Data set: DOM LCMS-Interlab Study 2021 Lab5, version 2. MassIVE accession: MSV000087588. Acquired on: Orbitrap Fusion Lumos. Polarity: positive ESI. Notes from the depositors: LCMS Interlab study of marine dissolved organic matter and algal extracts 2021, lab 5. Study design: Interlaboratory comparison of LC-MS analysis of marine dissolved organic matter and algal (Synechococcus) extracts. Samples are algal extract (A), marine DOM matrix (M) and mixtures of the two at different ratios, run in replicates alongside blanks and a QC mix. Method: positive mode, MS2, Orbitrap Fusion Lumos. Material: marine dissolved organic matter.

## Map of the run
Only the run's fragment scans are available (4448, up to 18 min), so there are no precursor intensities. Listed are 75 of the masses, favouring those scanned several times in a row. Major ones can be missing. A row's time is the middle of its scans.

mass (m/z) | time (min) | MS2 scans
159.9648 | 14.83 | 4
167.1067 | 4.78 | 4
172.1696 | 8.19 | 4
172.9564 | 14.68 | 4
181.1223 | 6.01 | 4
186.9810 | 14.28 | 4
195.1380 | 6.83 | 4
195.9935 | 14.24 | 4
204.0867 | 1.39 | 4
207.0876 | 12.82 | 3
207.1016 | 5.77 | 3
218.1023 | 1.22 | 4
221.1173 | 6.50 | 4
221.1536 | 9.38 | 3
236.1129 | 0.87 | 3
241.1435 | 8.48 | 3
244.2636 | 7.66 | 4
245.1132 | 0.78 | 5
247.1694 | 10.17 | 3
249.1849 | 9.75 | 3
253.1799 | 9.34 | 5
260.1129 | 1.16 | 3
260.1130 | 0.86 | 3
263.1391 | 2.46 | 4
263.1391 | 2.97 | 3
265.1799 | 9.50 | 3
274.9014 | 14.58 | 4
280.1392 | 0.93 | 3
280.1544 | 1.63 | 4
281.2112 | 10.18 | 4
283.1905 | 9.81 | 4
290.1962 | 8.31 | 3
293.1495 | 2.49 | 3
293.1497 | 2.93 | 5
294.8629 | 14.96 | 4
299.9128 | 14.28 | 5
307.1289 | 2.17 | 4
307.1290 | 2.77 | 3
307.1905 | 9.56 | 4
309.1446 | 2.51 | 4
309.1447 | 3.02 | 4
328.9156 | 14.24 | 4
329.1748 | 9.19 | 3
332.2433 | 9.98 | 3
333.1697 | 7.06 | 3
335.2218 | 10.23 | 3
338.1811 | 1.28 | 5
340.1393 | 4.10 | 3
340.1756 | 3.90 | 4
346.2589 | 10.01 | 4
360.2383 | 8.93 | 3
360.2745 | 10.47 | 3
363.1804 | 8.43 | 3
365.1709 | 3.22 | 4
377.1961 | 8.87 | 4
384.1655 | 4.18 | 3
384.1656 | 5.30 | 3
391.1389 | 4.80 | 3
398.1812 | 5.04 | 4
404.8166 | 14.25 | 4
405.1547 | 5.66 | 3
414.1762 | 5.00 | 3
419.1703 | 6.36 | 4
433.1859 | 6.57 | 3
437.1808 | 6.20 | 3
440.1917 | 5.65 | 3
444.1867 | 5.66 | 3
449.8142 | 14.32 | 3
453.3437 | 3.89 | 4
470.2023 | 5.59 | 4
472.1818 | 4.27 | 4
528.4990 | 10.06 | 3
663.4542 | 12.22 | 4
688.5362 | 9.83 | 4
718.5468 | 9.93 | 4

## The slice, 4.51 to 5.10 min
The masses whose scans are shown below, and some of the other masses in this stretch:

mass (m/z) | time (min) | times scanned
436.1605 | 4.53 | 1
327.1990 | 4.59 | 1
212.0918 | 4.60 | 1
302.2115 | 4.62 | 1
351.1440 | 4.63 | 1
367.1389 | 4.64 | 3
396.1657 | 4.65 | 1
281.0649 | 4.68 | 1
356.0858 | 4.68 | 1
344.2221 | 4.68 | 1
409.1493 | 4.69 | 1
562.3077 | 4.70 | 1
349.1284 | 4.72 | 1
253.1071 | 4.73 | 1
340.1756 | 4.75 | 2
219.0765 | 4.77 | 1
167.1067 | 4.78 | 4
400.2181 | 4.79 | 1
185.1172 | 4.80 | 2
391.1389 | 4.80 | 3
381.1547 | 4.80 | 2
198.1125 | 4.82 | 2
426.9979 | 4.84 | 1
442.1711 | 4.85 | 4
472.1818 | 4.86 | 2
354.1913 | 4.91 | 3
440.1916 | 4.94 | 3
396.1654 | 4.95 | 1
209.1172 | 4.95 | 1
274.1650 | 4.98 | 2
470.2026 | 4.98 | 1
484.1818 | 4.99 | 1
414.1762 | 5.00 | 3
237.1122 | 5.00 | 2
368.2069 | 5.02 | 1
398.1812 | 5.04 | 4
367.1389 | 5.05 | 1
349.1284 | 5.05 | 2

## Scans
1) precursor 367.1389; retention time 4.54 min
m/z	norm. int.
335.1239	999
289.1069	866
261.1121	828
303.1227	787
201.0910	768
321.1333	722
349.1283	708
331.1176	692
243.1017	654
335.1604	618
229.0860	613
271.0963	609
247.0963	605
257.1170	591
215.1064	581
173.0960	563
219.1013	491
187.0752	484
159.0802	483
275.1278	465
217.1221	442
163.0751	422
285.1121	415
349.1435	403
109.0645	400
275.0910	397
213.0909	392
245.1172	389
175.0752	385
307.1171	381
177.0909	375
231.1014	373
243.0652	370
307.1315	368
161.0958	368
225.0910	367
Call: C18H23O8+; most likely C18H22O8 as [M+H]+. No structure assigned. Estimated probability 0.93.
Annotated peaks: 109.0645: C7H9O+; 159.0802: C11H11O+; 161.0958: C11H13O+; 163.0751: C10H11O2+; 173.0960: C12H13O+; 175.0752: C11H11O2+; 177.0909: C11H13O2+; 187.0752: C12H11O2+; 201.0910: C13H13O2+; 213.0909: C14H13O2+; 215.1064: C14H15O2+; 217.1221: C14H17O2+; 219.1013: C13H15O3+; 225.0910: C15H13O2+; 229.0860: C14H13O3+; 231.1014: C14H15O3+; 243.1017: C15H15O3+; 245.1172: C15H17O3+; 247.0963: C14H15O4+; 257.1170: C16H17O3+; 261.1121: C15H17O4+; 271.0963: C16H15O4+; 275.0910: C15H15O5+; 275.1278: C16H19O4+; 285.1121: C17H17O4+; 289.1069: C16H17O5+; 303.1227: C17H19O5+; 307.1171: C16H19O6+; 321.1333: C17H21O6+; 331.1176: C18H19O6+; 349.1283: C18H21O7+

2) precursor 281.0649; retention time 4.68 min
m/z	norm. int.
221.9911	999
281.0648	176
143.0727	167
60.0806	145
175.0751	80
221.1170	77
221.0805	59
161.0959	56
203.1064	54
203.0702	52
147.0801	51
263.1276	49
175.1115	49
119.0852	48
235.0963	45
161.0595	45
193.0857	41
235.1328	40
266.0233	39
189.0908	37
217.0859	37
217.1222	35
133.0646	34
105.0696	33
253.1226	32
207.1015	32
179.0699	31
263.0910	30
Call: C13H18BrN2+; most likely C13H18BrN2 as [M]+. No structure assigned. Estimated probability 0.81.
Annotated peaks: 60.0806: C3H10N+; 119.0852: C9H11+; 143.0727: C10H9N+•; 221.9911: C10H9BrN+; 281.0648: precursor
Chance of each structure for C13H18BrN2 [M]+: 2-(5-bromo-1H-indol-3-yl)ethyl-trimethylazanium, C[N+](C)(C)CCc1c[nH]c2ccc(Br)cc12, p=0.16; C[N+](C)(C)CCc1c[nH]c2cc(Br)ccc12 (in silico), p=0.05; not listed, p=0.79

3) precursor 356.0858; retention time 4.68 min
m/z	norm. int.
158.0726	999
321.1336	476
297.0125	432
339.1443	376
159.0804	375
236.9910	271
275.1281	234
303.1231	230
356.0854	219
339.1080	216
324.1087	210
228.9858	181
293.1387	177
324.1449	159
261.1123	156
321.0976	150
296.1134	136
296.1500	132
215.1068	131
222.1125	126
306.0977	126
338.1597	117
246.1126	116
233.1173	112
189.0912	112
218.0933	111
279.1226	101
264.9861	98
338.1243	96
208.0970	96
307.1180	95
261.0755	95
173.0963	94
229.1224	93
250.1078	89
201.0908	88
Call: Likely calcium adduct ion: CaC10H22NO10+. Estimated probability 0.64.

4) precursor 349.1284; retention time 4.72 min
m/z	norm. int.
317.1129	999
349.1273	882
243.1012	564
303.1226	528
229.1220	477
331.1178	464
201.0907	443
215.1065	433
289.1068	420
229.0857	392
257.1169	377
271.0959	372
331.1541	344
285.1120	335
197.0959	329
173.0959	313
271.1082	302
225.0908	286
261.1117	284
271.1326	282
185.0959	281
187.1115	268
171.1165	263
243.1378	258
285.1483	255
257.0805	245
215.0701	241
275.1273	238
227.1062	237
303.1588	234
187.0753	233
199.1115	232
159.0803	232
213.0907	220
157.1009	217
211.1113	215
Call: Appears at about the same time as scan 1, and the two masses fit one molecule, C18H22O8, as [M+H]+ there and [M+H-H2O]+ here. That would make the ion C18H21O7+.
Annotated peaks: 157.1009: C12H13+; 159.0803: C11H11O+; 171.1165: C13H15+; 173.0959: C12H13O+; 185.0959: C13H13O+; 187.0753: C12H11O2+; 187.1115: C13H15O+; 197.0959: C14H13O+; 199.1115: C14H15O+; 201.0907: C13H13O2+; 211.1113: C15H15O+; 213.0907: C14H13O2+; 215.0701: C13H11O3+; 215.1065: C14H15O2+; 225.0908: C15H13O2+; 227.1062: C15H15O2+; 229.0857: C14H13O3+; 229.1220: C15H17O2+; 243.1012: C15H15O3+; 243.1378: C16H19O2+; 257.0805: C15H13O4+; 257.1169: C16H17O3+; 261.1117: C15H17O4+; 271.0959: C16H15O4+; 271.1326: C17H19O3+; 275.1273: C16H19O4+; 285.1120: C17H17O4+; 289.1068: C16H17O5+; 303.1226: C17H19O5+; 331.1178: C18H19O6+; 349.1273: precursor

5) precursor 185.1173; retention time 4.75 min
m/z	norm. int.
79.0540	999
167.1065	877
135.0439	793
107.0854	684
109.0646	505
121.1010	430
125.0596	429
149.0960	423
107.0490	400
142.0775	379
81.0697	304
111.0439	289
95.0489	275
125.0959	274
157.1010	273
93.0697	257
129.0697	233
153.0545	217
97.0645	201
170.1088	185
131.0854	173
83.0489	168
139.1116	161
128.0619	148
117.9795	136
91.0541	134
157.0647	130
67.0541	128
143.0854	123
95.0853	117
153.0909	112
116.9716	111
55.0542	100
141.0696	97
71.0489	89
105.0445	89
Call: C10H17O3+; most likely C10H16O3 as [M+H]+. No structure assigned. Estimated probability 0.87.
Annotated peaks: 55.0542: C4H7+; 67.0541: C5H7+; 71.0489: C4H7O+; 79.0540: C6H7+; 81.0697: C6H9+; 83.0489: C5H7O+; 91.0541: C7H7+; 93.0697: C7H9+; 95.0489: C6H7O+; 95.0853: C7H11+; 97.0645: C6H9O+; 107.0490: C7H7O+; 107.0854: C8H11+; 109.0646: C7H9O+; 111.0439: C6H7O2+; 121.1010: C9H13+; 125.0596: C7H9O2+; 125.0959: C8H13O+; 131.0854: C10H11+; 139.1116: C9H15O+; 149.0960: C10H13O+; 153.0909: C9H13O2+; 167.1065: C10H15O2+

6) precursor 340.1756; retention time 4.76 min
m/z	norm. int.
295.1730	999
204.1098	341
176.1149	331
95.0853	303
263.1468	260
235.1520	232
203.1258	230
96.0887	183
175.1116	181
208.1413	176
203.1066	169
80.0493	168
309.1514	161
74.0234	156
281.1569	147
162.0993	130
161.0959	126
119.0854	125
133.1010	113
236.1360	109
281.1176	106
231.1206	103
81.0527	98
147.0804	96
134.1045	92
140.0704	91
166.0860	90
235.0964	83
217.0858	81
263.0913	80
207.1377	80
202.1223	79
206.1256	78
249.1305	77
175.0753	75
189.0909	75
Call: Ion formula C17H26NO6+; adduct and structure open. This scan alone may not settle the call. Some main peaks are unassigned, so the spectrum may be mixed.

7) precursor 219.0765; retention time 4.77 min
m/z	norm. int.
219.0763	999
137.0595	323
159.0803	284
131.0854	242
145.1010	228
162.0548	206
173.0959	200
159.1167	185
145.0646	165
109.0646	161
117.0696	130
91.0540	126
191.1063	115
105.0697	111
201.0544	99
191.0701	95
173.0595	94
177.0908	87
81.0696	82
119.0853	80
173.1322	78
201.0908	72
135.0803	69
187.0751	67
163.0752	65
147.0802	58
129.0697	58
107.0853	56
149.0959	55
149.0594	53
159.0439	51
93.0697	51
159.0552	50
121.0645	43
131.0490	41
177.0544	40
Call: Ion formula probably C11H11N2O3+. Estimated probability 0.67.
Annotated peaks: 91.0540: C7H7+; 93.0697: C7H9+; 105.0697: C8H9+; 107.0853: C8H11+; 109.0646: C7H9O+; 117.0696: C9H9+; 119.0853: C9H11+; 121.0645: C8H9O+; 129.0697: C10H9+; 131.0490: C9H7O+; 131.0854: C10H11+; 135.0803: C9H11O+; 137.0595: C8H9O2+; 145.0646: C10H9O+; 147.0802: C10H11O+; 149.0594: C9H9O2+; 159.0439: C10H7O2+; 159.0552: C9H7N2O+; 162.0548: C9H8NO2+; 163.0752: C10H11O2+; 177.0544: C10H9O3+; 219.0763: precursor

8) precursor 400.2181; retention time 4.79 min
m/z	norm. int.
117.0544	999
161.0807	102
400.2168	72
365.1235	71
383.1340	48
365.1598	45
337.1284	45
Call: Tentatively COC(=O)COCCOCCOCCOCCOCCOCC(=O)OC or a related isomer (C16H30O10, [M+NH4]+). This scan alone may not settle the call. Estimated probability 0.50.
Annotated peaks: 117.0544: C5H9O3+; 161.0807: C7H13O4+; 400.2168: precursor
Chance of each structure for C16H30O10 [M+NH4]+: COC(=O)COCCOCCOCCOCCOCCOCC(=O)OC, p=0.06; O=C(O)CCOCCOCCOCCOCCOCCOCCC(=O)O, p=0.06; not listed, p=0.88

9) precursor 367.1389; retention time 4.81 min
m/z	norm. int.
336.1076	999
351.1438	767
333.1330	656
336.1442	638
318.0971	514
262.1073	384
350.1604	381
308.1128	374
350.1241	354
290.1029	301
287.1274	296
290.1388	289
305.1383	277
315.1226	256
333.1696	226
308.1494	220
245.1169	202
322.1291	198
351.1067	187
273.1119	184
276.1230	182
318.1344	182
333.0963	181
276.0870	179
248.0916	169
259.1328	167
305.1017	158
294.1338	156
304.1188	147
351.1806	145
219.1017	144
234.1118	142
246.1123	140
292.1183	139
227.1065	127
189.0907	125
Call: Ion formula probably C18H23O8+. Some main peaks are unassigned, so the spectrum may be mixed.

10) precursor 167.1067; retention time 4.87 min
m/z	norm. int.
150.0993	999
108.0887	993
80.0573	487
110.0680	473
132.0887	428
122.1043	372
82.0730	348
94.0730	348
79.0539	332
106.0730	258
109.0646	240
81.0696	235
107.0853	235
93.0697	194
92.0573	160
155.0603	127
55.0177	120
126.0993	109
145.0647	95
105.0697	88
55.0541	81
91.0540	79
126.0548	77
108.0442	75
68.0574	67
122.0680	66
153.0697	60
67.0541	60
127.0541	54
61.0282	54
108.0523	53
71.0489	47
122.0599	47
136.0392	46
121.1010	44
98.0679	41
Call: Elutes with scan 5, and the two masses fit one molecule, C10H16O3, as [M+H]+ there and [M+H-H2O]+ here. That would make the ion C10H15O2+.

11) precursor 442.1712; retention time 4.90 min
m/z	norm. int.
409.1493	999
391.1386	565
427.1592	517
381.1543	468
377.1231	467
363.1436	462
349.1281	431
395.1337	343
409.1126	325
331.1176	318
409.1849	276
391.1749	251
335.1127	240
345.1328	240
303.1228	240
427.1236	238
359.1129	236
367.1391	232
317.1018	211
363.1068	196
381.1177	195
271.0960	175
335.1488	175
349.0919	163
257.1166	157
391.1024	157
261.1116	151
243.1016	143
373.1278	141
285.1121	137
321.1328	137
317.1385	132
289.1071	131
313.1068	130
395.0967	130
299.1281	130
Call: Ion formula probably C20H28NO10+. Estimated probability 0.51.
Annotated peaks: 243.1016: C15H15O3+; 257.1166: C16H17O3+; 261.1116: C15H17O4+; 285.1121: C17H17O4+; 289.1071: C16H17O5+; 299.1281: C18H19O4+; 303.1228: C17H19O5+; 313.1068: C18H17O5+; 317.1018: C17H17O6+; 317.1385: C18H21O5+; 321.1328: C17H21O6+; 331.1176: C18H19O6+; 335.1127: C17H19O7+; 335.1488: C18H23O6+; 345.1328: C19H21O6+; 349.0919: C17H17O8+; 349.1281: C18H21O7+; 359.1129: C19H19O7+; 363.1068: C18H19O8+; 363.1436: C19H23O7+; 367.1391: C18H23O8+; 377.1231: C19H21O8+; 381.1177: C18H21O9+; 381.1543: C19H25O8+; 395.1337: C19H23O9+

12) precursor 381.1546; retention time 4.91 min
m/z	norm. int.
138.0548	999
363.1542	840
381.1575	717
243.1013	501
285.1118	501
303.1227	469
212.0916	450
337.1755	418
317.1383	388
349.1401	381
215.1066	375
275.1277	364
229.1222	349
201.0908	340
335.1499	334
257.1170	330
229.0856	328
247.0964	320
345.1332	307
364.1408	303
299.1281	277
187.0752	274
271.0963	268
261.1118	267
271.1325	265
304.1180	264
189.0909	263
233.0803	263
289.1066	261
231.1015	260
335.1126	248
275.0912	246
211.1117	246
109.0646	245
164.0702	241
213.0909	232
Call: Mass differences fit 2 H2O to 345.1332, C2H6O to 335.1126, CH2O2 + H2O to 317.1383, C6H12O6 to 201.0908. Fragments with one fitting formula: 138.0548 C7H8NO2+, 109.0646 C7H9O+.

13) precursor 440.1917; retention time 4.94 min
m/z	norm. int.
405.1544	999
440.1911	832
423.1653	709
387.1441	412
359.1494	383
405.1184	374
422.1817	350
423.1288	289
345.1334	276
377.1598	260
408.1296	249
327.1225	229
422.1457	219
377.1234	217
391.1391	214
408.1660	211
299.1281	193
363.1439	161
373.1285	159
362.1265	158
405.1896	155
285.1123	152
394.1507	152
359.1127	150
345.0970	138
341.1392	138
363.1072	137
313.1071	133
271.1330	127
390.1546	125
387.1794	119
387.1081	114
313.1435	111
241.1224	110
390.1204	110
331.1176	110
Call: C21H30NO9+; most likely C21H26O9 as [M+NH4]+. No structure assigned. Estimated probability 0.86.
Annotated peaks: 241.1224: C16H17O2+; 271.1330: C17H19O3+; 299.1281: C18H19O4+; 313.1071: C18H17O5+; 313.1435: C19H21O4+; 327.1225: C19H19O5+; 331.1176: C18H19O6+; 345.0970: C18H17O7+; 345.1334: C19H21O6+; 359.1127: C19H19O7+; 363.1072: C18H19O8+; 363.1439: C19H23O7+; 373.1285: C20H21O7+; 377.1234: C19H21O8+; 377.1598: C20H25O7+; 387.1441: C21H23O7+; 390.1546: C20H24NO7+; 391.1391: C20H23O8+; 405.1544: C21H25O8+; 423.1653: C21H27O9+; 440.1911: precursor

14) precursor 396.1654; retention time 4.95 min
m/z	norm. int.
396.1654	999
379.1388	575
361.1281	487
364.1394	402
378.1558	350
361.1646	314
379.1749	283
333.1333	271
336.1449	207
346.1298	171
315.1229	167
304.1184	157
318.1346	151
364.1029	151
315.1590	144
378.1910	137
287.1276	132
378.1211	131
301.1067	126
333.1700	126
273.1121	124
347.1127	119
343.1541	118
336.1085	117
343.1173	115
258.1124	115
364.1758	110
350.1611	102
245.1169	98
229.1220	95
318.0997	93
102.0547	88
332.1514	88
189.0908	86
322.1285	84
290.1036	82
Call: Ion formula C19H26NO8+; adduct and structure open. This scan alone may not settle the call. Estimated probability 0.97.
Annotated peaks: 189.0908: C12H13O2+; 229.1220: C15H17O2+; 245.1169: C15H17O3+; 258.1124: C15H16NO3+; 273.1121: C16H17O4+; 287.1276: C17H19O4+; 301.1067: C17H17O5+; 304.1184: C16H18NO5+; 315.1229: C18H19O5+; 322.1285: C16H20NO6+; 333.1333: C18H21O6+; 343.1173: C19H19O6+; 347.1127: C18H19O7+; 361.1281: C19H21O7+; 364.1394: C18H22NO7+; 379.1388: C19H23O8+; 396.1654: precursor

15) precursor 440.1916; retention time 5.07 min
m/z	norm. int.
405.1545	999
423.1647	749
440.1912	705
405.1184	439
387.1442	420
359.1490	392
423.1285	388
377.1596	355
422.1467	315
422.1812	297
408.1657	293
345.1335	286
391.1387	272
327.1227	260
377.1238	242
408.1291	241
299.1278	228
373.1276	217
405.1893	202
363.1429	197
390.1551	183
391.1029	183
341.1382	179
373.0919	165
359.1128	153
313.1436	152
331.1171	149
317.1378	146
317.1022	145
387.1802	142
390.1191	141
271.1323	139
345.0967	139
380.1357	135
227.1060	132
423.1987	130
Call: Ion formula C21H30NO9+; adduct and structure open. Estimated probability 0.97.
Annotated peaks: 227.1060: C15H15O2+; 271.1323: C17H19O3+; 299.1278: C18H19O4+; 313.1436: C19H21O4+; 317.1378: C18H21O5+; 327.1227: C19H19O5+; 331.1171: C18H19O6+; 341.1382: C20H21O5+; 345.0967: C18H17O7+; 345.1335: C19H21O6+; 359.1128: C19H19O7+; 359.1490: C20H23O6+; 363.1429: C19H23O7+; 373.1276: C20H21O7+; 377.1596: C20H25O7+; 387.1442: C21H23O7+; 390.1551: C20H24NO7+; 391.1387: C20H23O8+; 405.1545: C21H25O8+; 408.1657: C20H26NO8+; 422.1812: C21H28NO8+; 423.1647: C21H27O9+; 440.1912: precursor

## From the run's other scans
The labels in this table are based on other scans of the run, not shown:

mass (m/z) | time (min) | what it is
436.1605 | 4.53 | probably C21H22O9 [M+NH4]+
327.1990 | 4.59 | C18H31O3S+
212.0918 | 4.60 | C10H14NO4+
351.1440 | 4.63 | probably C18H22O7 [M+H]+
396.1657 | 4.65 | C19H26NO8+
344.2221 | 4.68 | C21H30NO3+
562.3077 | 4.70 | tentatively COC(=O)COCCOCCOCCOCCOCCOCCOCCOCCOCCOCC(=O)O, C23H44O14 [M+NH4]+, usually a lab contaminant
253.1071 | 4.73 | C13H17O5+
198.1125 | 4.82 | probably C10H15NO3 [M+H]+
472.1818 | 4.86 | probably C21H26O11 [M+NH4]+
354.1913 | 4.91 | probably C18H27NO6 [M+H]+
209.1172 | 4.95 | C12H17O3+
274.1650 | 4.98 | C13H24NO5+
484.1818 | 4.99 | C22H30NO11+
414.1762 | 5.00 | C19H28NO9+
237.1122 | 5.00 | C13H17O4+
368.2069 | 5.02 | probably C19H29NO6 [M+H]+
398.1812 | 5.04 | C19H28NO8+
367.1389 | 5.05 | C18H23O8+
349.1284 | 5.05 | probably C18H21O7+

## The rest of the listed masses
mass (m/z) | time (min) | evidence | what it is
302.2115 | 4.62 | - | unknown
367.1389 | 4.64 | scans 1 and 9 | probably C18H22O8 [M+H]+
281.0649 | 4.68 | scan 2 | probably C13H18BrN2 [M]+
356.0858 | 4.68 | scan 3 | probably a calcium adduct ion
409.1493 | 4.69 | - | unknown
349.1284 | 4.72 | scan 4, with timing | probably [M+H-H2O]+ of the molecule that gives 367.1389 (C18H22O8)
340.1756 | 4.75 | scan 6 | probably C17H26NO6+ (the spectrum may be mixed)
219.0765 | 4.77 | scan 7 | tentatively C11H11N2O3+
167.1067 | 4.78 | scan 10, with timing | probably [M+H-H2O]+ of the molecule that gives 185.1172 (C10H16O3)
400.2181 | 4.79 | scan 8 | tentatively COC(=O)COCCOCCOCCOCCOCCOCC(=O)OC or an isomer, C16H30O10 [M+NH4]+, usually a lab contaminant
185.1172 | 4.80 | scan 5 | probably C10H16O3 [M+H]+
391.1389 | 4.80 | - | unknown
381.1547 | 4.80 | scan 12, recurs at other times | unknown (perhaps background, or a peak's tail)
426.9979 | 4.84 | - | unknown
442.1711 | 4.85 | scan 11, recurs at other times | tentatively C20H28NO10+ (perhaps background, or a peak's tail)
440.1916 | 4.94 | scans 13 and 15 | probably C21H26O9 [M+NH4]+
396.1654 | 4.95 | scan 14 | probably C19H26NO8+
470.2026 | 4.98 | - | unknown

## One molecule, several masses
- At 4.64 min, 2 masses probably come from one molecule, C18H22O8: 367.1389 [M+H]+ and 349.1284 [M+H-H2O]+.
- At 4.80 min, 2 masses probably come from one molecule, C10H16O3: 185.1172 [M+H]+ and 167.1067 [M+H-H2O]+.